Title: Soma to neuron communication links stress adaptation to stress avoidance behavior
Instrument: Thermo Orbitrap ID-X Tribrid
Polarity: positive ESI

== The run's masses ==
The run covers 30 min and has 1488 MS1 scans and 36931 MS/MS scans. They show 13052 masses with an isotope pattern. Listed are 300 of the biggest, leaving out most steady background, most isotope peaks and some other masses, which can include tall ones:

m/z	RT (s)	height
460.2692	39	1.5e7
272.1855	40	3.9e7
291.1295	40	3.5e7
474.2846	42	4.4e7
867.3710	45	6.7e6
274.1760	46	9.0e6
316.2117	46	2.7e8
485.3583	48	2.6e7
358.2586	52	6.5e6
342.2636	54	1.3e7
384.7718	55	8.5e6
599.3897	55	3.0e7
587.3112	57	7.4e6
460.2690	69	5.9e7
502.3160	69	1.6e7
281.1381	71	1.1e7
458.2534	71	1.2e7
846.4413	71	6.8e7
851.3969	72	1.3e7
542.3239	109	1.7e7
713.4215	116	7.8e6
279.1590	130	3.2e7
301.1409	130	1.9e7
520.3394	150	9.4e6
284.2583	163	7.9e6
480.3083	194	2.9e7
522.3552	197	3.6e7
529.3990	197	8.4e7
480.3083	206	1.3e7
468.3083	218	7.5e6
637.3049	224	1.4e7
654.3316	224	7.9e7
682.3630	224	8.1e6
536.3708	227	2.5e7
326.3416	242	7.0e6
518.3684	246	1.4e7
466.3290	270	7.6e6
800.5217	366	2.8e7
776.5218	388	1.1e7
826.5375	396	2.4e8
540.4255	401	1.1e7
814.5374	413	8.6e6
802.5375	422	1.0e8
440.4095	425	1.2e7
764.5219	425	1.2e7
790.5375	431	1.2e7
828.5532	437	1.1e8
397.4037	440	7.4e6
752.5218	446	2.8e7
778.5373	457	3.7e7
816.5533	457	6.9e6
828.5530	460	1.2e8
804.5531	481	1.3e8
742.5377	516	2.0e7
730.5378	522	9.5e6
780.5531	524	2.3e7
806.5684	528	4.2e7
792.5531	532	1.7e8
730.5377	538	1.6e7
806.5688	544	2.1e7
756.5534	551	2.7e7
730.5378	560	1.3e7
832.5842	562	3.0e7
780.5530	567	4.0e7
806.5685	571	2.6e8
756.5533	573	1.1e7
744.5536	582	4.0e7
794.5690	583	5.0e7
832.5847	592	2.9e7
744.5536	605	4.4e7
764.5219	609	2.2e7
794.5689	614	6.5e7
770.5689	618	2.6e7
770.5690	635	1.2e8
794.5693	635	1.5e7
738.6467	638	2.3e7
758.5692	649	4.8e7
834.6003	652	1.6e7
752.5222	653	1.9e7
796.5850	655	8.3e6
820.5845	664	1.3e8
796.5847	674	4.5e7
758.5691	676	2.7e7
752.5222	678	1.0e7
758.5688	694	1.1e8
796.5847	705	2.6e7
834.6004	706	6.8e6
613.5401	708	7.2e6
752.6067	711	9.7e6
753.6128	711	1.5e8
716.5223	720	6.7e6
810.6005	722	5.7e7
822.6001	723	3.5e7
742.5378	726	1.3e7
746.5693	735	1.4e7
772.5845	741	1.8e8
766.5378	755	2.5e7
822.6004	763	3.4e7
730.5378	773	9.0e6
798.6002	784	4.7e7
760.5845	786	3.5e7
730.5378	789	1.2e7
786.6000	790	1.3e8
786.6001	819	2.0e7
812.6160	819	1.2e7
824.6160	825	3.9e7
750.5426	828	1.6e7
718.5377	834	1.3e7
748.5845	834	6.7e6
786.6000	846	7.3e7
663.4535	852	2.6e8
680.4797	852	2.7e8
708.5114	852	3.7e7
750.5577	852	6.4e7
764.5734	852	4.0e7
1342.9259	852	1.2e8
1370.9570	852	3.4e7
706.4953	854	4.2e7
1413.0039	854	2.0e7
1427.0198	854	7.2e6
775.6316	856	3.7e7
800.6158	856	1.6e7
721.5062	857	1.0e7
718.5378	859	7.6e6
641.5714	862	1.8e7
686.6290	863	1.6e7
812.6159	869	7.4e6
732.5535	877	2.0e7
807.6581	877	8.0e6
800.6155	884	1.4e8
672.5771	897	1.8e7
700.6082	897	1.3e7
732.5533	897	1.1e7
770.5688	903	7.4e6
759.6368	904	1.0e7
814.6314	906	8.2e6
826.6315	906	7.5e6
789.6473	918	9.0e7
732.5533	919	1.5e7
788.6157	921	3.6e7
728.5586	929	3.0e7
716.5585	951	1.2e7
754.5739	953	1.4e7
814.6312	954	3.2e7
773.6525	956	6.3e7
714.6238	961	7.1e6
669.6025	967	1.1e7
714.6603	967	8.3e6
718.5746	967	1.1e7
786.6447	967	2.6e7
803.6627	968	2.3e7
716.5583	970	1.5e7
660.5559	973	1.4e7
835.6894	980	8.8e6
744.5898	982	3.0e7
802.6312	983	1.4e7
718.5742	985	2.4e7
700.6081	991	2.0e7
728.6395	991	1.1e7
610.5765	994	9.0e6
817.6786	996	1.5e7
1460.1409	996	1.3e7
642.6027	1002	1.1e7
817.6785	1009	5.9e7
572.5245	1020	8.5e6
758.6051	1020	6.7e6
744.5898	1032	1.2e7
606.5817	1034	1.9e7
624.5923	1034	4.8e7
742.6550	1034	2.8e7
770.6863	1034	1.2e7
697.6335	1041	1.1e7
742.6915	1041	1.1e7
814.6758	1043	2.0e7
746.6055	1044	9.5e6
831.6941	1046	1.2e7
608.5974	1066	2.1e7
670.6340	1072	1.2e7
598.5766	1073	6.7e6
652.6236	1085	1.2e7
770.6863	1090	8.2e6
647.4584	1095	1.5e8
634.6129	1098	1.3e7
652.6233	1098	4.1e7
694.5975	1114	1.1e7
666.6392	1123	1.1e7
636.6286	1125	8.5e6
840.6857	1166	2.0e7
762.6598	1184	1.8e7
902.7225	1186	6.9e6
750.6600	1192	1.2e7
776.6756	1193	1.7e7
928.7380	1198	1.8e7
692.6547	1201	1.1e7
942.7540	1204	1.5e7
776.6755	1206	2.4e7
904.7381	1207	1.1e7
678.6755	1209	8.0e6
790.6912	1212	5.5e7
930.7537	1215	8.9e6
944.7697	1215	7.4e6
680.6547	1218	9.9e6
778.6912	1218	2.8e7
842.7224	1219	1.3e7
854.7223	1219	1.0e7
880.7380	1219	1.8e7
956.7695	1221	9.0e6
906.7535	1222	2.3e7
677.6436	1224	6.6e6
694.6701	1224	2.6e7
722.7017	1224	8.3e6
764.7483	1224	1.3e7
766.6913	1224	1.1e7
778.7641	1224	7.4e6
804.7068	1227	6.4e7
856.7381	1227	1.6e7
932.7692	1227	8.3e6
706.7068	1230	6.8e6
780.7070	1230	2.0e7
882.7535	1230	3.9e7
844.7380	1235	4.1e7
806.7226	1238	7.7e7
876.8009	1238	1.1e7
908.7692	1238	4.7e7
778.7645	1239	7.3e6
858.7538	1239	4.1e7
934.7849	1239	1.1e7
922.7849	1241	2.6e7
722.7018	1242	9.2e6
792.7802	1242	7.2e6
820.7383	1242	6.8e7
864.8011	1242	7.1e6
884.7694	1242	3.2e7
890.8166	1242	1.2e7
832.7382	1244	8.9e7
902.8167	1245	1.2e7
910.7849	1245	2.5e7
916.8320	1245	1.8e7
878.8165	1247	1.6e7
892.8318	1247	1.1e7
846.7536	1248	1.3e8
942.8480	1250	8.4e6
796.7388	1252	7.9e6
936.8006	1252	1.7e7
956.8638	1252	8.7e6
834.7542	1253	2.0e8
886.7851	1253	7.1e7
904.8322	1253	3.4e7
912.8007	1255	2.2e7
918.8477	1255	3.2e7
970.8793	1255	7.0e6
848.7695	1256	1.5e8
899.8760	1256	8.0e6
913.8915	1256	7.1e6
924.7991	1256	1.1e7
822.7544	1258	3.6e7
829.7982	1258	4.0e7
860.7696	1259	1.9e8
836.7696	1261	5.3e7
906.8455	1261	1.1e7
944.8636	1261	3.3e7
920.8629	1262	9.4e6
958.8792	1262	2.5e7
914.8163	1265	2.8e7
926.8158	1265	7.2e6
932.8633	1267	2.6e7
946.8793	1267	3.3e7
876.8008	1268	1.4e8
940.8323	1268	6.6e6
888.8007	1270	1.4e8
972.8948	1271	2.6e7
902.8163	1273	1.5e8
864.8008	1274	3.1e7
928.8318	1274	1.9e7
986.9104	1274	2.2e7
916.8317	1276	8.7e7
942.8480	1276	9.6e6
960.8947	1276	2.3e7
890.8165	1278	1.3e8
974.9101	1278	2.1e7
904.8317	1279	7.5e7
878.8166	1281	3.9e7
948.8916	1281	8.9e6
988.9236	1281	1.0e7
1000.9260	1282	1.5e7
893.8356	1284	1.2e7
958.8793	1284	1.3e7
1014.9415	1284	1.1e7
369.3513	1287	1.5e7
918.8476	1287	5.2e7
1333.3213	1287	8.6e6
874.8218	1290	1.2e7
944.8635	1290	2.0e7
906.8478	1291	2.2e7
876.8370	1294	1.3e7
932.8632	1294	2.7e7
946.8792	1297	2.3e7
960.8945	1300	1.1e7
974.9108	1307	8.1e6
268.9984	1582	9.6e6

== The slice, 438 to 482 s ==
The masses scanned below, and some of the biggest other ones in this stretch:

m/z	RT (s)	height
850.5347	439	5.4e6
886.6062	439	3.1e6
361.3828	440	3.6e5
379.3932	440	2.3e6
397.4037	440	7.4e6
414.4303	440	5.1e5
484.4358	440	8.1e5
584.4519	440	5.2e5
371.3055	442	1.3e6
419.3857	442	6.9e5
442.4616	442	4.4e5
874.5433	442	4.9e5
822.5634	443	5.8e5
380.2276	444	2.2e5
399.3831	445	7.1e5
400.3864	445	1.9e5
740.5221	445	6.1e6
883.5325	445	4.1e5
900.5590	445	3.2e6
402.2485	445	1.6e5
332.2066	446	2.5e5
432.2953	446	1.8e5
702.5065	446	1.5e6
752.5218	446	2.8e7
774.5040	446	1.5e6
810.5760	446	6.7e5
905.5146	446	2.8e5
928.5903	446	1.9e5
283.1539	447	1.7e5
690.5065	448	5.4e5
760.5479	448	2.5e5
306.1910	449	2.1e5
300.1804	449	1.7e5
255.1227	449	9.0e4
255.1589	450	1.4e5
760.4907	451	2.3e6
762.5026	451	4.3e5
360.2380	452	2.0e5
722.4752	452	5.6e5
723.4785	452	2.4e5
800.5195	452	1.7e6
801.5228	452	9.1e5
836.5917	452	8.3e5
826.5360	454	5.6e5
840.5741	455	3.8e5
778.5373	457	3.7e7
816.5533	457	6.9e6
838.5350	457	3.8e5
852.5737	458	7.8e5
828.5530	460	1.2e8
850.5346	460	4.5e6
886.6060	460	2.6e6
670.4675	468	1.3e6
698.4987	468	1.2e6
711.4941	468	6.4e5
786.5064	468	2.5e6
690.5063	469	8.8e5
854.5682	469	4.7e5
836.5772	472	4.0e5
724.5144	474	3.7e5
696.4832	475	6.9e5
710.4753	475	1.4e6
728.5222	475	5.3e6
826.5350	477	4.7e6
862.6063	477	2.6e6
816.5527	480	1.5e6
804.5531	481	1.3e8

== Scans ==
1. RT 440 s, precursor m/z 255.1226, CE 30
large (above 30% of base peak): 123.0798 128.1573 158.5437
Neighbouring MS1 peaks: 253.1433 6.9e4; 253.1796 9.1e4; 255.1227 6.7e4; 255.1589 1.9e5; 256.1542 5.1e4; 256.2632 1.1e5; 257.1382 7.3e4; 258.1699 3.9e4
Ion formula probably C13H19O5+. Another ion of the same compound would help confirm this. Much of the strong signal is not assigned to this ion. The spectrum may be mixed.

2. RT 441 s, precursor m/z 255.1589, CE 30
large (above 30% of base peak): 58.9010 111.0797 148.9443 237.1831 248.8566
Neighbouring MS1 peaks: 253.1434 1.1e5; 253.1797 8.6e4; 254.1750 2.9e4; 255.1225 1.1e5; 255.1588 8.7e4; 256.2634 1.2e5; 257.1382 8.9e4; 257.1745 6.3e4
Ion formula probably C14H23O4+. This scan alone may not settle the call. Much of the strong signal is not assigned to this ion. The spectrum may be mixed.

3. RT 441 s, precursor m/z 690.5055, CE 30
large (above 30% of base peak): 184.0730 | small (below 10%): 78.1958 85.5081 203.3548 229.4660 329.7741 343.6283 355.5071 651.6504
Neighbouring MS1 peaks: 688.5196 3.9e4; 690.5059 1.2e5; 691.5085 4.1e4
Likely the lipid PC 29:1 (C37H72NO8P, [M+H]+).
Peak formulas, by exact mass: m/z 184.0730 C5H15NO4P+

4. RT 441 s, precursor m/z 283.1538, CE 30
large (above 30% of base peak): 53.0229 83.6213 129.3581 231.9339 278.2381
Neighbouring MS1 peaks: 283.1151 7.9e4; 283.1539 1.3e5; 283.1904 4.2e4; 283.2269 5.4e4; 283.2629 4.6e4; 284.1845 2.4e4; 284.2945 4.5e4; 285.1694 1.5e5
Ion formula probably C15H23O5+. This scan alone may not settle the call. Much of the strong signal is not assigned to this ion. The spectrum may be mixed.

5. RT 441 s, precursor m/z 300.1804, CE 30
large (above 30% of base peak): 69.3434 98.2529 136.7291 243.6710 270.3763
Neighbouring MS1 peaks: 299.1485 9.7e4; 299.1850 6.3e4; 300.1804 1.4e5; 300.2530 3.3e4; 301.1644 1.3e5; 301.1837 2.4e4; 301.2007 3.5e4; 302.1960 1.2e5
Ion formula probably C15H26NO5+. This scan alone may not settle the call. Much of the strong signal is not assigned to this ion.

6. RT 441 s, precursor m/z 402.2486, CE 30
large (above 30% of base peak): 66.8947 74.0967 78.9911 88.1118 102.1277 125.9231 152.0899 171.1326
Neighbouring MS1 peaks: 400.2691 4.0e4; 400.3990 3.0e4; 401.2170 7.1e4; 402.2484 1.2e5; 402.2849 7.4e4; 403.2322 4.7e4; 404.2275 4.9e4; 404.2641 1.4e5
Ion formula probably C20H36NO7+. Another ion of the same compound would help confirm this.

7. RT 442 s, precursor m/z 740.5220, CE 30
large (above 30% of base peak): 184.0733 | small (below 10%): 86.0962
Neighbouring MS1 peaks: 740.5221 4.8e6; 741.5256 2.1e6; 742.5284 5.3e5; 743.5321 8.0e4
Ion formula probably C41H75NO8P+.
Peak formulas, by exact mass: m/z 184.0733 C5H15NO4P+

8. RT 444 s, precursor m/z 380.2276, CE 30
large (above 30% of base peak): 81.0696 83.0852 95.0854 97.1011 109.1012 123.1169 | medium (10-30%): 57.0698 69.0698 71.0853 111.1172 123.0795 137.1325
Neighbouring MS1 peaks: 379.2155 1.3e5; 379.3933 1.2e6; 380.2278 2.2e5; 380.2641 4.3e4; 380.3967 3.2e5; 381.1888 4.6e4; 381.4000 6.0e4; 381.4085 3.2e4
Ion formula C17H34NO8+; adduct and structure open. Another ion of the same compound would help confirm this.
Peak formulas, by exact mass: m/z 57.0698 C4H9+ | m/z 69.0698 C5H9+ | m/z 71.0853 C5H11+ | m/z 81.0696 C6H9+ | m/z 83.0852 C6H11+ | m/z 95.0854 C7H11+ | m/z 97.1011 C7H13+ | m/z 109.1012 C8H13+ | m/z 111.1172 C8H15+ | m/z 123.0795 C8H11O+ | m/z 123.1169 C9H15+ | m/z 137.1325 C10H17+

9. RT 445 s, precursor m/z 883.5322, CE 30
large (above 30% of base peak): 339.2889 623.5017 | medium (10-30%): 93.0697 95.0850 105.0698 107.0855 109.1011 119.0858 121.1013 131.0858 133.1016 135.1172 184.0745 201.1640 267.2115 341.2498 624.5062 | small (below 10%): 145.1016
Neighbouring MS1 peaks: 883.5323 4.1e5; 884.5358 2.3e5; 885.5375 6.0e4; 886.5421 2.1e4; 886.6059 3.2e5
Likely formula C47H79O13P ([M+H]+, ion C47H80O13P+). Class: Glycerophospholipids.
Peak formulas, by exact mass: m/z 93.0697 C7H9+ | m/z 95.0850 C7H11+ | m/z 105.0698 C8H9+ | m/z 107.0855 C8H11+ | m/z 109.1011 C8H13+ | m/z 119.0858 C9H11+ | m/z 121.1013 C9H13+ | m/z 131.0858 C10H11+ | m/z 133.1016 C10H13+ | m/z 135.1172 C10H15+ | m/z 145.1016 C11H13+ | m/z 201.1640 C15H21+ | m/z 339.2889 C21H39O3+ | m/z 623.5017 C41H67O4+

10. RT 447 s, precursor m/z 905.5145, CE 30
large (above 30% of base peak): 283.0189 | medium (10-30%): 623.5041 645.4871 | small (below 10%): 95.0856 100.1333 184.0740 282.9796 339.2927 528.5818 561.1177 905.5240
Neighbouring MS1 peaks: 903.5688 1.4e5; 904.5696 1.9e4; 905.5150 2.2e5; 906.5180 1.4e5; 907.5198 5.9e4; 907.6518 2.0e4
Comes out with scan 9, and together they fit one molecule, C47H79O13P, as [M+H]+ there and [M+Na]+ here. Lipid PI 38:6 (C47H79O13P, [M+Na]+); chains and positions are not fixed.
Peak formulas, by exact mass: m/z 283.0189 C6H13NaO9P+ | m/z 645.4871 C43H65O4+ | m/z 905.5240 precursor

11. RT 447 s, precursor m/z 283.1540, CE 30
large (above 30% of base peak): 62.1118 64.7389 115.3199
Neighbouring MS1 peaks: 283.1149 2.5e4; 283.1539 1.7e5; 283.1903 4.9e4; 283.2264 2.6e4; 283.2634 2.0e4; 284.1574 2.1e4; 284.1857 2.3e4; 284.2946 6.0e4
Ion formula probably C15H23O5+. This scan alone may not settle the call. Much of the strong signal is not assigned to this ion.

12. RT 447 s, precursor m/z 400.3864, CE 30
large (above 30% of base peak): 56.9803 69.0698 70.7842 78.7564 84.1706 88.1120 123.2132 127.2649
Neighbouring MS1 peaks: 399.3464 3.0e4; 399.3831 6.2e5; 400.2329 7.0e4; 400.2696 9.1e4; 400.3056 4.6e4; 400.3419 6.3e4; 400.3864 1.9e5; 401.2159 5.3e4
Ion formula probably C25H51O3+. What was isolated is the M+1 isotope of that ion. The spectrum may be mixed.

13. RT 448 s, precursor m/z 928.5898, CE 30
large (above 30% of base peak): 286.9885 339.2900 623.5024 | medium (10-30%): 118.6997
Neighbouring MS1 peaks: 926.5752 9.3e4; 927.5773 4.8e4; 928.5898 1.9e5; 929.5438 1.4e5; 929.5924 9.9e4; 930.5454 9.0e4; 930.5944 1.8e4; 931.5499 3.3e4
Tentatively the lipid PI 40:6 (C49H83O13P, [M+NH4]+). This scan alone may not settle the call.
Peak formulas, by exact mass: m/z 623.5024 C41H67O4+

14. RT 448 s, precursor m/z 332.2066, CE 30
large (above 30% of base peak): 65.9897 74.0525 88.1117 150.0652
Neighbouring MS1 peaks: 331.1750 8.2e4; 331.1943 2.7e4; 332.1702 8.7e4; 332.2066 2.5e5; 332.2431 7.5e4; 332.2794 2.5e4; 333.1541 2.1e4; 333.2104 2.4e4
Ion formula probably C16H30NO6+. This scan alone may not settle the call. Much of the strong signal is not assigned to this ion.

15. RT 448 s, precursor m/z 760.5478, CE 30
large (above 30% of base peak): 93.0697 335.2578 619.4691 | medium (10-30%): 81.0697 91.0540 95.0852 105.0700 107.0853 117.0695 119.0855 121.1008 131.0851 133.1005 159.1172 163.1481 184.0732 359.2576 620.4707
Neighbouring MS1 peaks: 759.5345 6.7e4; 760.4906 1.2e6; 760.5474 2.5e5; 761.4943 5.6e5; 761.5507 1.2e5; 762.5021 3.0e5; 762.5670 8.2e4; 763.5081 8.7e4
Small ions: 163.1481 C12H19+, 133.1005 C10H13+, 131.0851 C10H11+, 121.1008 C9H13+, 119.0855 C9H11+, 117.0695 C9H9+, 107.0853 C8H11+, 105.0700 C8H9+, 95.0852 C7H11+, 93.0697 C7H9+, 91.0540 C7H7+, 81.0697 C6H9+. The spectrum may be mixed.

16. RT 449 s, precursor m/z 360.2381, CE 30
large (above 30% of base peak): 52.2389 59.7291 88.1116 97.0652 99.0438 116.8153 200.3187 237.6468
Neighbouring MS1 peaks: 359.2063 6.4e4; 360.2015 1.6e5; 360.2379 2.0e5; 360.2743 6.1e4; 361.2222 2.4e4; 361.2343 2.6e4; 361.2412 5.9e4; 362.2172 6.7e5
Ion formula probably C18H34NO6+. Much of the strong signal is not assigned to this ion. The spectrum may be mixed.

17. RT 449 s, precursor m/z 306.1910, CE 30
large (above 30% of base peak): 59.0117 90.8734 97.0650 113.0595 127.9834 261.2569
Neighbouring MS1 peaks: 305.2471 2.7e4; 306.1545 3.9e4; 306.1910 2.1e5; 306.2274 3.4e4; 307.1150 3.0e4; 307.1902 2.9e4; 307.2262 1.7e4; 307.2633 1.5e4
Ion formula probably C14H28NO6+. This scan alone may not settle the call.
Peak formulas, by exact mass: m/z 59.0117 C2H3O2+ | m/z 97.0650 C6H9O+ | m/z 113.0595 C6H9O2+

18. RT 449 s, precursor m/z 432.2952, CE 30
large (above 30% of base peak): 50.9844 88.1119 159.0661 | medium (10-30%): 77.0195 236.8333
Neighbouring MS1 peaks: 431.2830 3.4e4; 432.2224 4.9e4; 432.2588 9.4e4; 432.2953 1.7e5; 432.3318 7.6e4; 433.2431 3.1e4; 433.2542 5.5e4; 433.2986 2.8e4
Ion formula probably C22H42NO7+. This scan alone may not settle the call. The spectrum may be mixed.

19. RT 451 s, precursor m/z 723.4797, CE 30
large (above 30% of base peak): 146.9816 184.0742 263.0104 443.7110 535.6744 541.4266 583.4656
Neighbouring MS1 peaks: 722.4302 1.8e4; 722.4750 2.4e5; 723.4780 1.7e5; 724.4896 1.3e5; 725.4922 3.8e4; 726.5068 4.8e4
Ion formula C40H69NO8P+; adduct and structure open. What was isolated is the M+1 isotope of that ion.

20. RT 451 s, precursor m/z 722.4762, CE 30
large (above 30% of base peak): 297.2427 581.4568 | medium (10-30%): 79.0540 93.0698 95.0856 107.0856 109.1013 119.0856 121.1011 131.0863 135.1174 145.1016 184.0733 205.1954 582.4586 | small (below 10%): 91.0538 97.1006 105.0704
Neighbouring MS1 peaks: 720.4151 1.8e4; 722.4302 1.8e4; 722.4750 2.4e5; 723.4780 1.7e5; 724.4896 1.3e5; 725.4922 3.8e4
Ion formula C40H69NO8P+; adduct and structure open. Class: Glycerophospholipids.
Peak formulas, by exact mass: m/z 79.0540 C6H7+ | m/z 91.0538 C7H7+ | m/z 93.0698 C7H9+ | m/z 95.0856 C7H11+ | m/z 97.1006 C7H13+ | m/z 105.0704 C8H9+ | m/z 107.0856 C8H11+ | m/z 109.1013 C8H13+ | m/z 119.0856 C9H11+ | m/z 121.1011 C9H13+ | m/z 131.0863 C10H11+ | m/z 135.1174 C10H15+ | m/z 145.1016 C11H13+ | m/z 184.0733 C5H15NO4P+ | m/z 205.1954 C15H25+ | m/z 297.2427 C18H33O3+ | m/z 581.4568 C38H61O4+

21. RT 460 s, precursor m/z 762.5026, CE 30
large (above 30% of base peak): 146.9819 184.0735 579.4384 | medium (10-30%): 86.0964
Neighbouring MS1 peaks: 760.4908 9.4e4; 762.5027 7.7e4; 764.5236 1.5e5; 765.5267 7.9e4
Ion formula C41H74NNaO8P+; adduct and structure open. Class: Glycerophospholipids. This scan alone may not settle the call.
Peak formulas, by exact mass: m/z 86.0964 C5H12N+ | m/z 146.9819 C2H5NaO4P+

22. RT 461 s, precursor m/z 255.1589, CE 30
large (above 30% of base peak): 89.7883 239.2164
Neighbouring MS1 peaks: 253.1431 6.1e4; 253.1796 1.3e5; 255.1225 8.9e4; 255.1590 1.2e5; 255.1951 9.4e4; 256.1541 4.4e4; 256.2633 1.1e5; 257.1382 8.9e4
Ion formula probably C14H23O4+. This scan alone may not settle the call. Much of the strong signal is not assigned to this ion. The spectrum may be mixed.

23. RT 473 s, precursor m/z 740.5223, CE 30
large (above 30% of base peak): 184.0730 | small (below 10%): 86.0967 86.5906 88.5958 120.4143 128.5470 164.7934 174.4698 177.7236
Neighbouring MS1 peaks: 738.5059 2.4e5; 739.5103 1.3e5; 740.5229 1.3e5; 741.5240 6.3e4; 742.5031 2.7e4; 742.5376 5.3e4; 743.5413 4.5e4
Likely formula C41H74NO8P ([M+H]+, ion C41H75NO8P+). Class: Glycerophospholipids.
Peak formulas, by exact mass: m/z 184.0730 C5H15NO4P+

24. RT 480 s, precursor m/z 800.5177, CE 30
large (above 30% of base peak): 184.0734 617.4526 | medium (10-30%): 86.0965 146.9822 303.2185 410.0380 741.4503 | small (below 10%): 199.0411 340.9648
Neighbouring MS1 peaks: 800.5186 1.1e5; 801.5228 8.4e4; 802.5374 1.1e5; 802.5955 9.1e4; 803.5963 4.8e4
Ion formula C44H76NNaO8P+; adduct and structure open. Class: Glycerophospholipids.
Peak formulas, by exact mass: m/z 86.0965 C5H12N+ | m/z 146.9822 C2H5NaO4P+ | m/z 303.2185 C19H29NO2+•

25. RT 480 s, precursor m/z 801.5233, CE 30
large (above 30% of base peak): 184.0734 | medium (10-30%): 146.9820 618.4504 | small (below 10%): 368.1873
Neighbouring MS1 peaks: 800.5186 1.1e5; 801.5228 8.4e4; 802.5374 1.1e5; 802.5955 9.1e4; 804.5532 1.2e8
Ion formula C44H76NNaO8P+; adduct and structure open. Class: Glycerophospholipids. What was isolated is the M+1 isotope of that ion.

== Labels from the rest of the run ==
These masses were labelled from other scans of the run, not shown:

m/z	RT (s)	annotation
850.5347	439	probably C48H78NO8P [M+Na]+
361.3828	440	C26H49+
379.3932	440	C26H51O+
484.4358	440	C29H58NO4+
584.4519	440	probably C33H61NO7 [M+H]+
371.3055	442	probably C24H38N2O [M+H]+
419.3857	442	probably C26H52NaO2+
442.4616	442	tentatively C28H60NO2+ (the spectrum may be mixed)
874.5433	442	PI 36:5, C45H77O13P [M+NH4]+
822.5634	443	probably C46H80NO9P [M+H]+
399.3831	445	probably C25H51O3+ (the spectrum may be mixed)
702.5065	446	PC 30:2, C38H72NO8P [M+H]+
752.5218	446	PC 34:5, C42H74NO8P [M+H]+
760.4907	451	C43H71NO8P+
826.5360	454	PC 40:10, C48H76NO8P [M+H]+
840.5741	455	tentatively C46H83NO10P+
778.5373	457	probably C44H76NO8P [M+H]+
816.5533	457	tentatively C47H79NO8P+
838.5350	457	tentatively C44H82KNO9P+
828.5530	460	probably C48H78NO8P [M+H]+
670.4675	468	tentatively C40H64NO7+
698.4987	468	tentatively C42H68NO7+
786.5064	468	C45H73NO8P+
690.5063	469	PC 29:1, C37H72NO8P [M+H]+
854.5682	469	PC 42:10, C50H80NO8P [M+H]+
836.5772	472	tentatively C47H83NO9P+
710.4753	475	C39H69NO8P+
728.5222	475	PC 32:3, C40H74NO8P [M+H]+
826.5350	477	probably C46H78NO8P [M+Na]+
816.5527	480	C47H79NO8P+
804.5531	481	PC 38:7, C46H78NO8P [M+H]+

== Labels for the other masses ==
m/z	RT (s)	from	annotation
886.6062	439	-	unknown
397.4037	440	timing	probably [M+H]+ of the molecule that gives 419.3857 (C26H52O2)
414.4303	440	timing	probably [M+NH4]+ of the molecule that gives 419.3857 (C26H52O2)
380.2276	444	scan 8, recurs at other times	probably C17H34NO8+ (perhaps background, or a peak's tail)
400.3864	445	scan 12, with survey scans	probably an isotope peak of 399.3831
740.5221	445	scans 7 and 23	probably C41H74NO8P [M+H]+
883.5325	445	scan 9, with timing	probably [M+H]+ of the molecule that gives 905.5146 (PI 38:6)
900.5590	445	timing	probably [M+NH4]+ of the molecule that gives 905.5146 (PI 38:6)
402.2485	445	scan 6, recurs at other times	tentatively C20H36NO7+ (perhaps background, or a peak's tail)
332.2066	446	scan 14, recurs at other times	tentatively C16H30NO6+ (the spectrum may be mixed) (perhaps background, or a peak's tail)
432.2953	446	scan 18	tentatively C22H42NO7+ (the spectrum may be mixed)
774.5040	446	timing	probably [M+Na]+ of the molecule that gives 752.5218 (PC 34:5)
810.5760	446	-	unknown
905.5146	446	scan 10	PI 38:6, C47H79O13P [M+Na]+
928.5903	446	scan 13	tentatively PI 40:6, C49H83O13P [M+NH4]+
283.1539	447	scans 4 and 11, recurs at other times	tentatively C15H23O5+ (the spectrum may be mixed) (perhaps background, or a peak's tail)
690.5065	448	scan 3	likely PC 29:1, C37H72NO8P [M+H]+
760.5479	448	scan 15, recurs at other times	unknown (perhaps background, or a peak's tail)
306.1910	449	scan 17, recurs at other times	tentatively C14H28NO6+ (perhaps background, or a peak's tail)
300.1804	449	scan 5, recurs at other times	tentatively C15H26NO5+ (the spectrum may be mixed) (perhaps background, or a peak's tail)
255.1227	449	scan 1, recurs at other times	tentatively C13H19O5+ (the spectrum may be mixed) (perhaps background, or a peak's tail)
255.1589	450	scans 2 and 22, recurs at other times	tentatively C14H23O4+ (the spectrum may be mixed) (perhaps background, or a peak's tail)
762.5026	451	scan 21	probably C41H74NNaO8P+
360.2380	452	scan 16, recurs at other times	tentatively C18H34NO6+ (the spectrum may be mixed) (perhaps background, or a peak's tail)
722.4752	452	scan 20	C40H69NO8P+
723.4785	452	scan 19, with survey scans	probably an isotope peak of 722.4752
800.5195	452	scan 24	C44H76NNaO8P+
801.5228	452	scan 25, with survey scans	probably an isotope peak of 800.5195
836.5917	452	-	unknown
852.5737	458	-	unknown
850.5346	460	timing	probably [M+Na]+ of the molecule that gives 828.5530 (C48H78NO8P)
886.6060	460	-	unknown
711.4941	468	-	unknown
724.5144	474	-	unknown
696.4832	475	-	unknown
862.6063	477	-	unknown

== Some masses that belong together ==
- At 442 s, 3 masses probably come from one molecule, C26H52O2: 419.3857 [M+Na]+, 397.4037 [M+H]+ and 414.4303 [M+NH4]+.
- At 446 s, 3 masses probably come from one molecule, PI 38:6 (C47H79O13P): 905.5146 [M+Na]+, 883.5325 [M+H]+ and 900.5590 [M+NH4]+.
- At 446 s, 2 masses probably come from one molecule, PC 34:5 (C42H74NO8P): 752.5218 [M+H]+ and 774.5040 [M+Na]+.
- At 460 s, 2 masses probably come from one molecule, C48H78NO8P: 828.5530 [M+H]+ and 850.5346 [M+Na]+.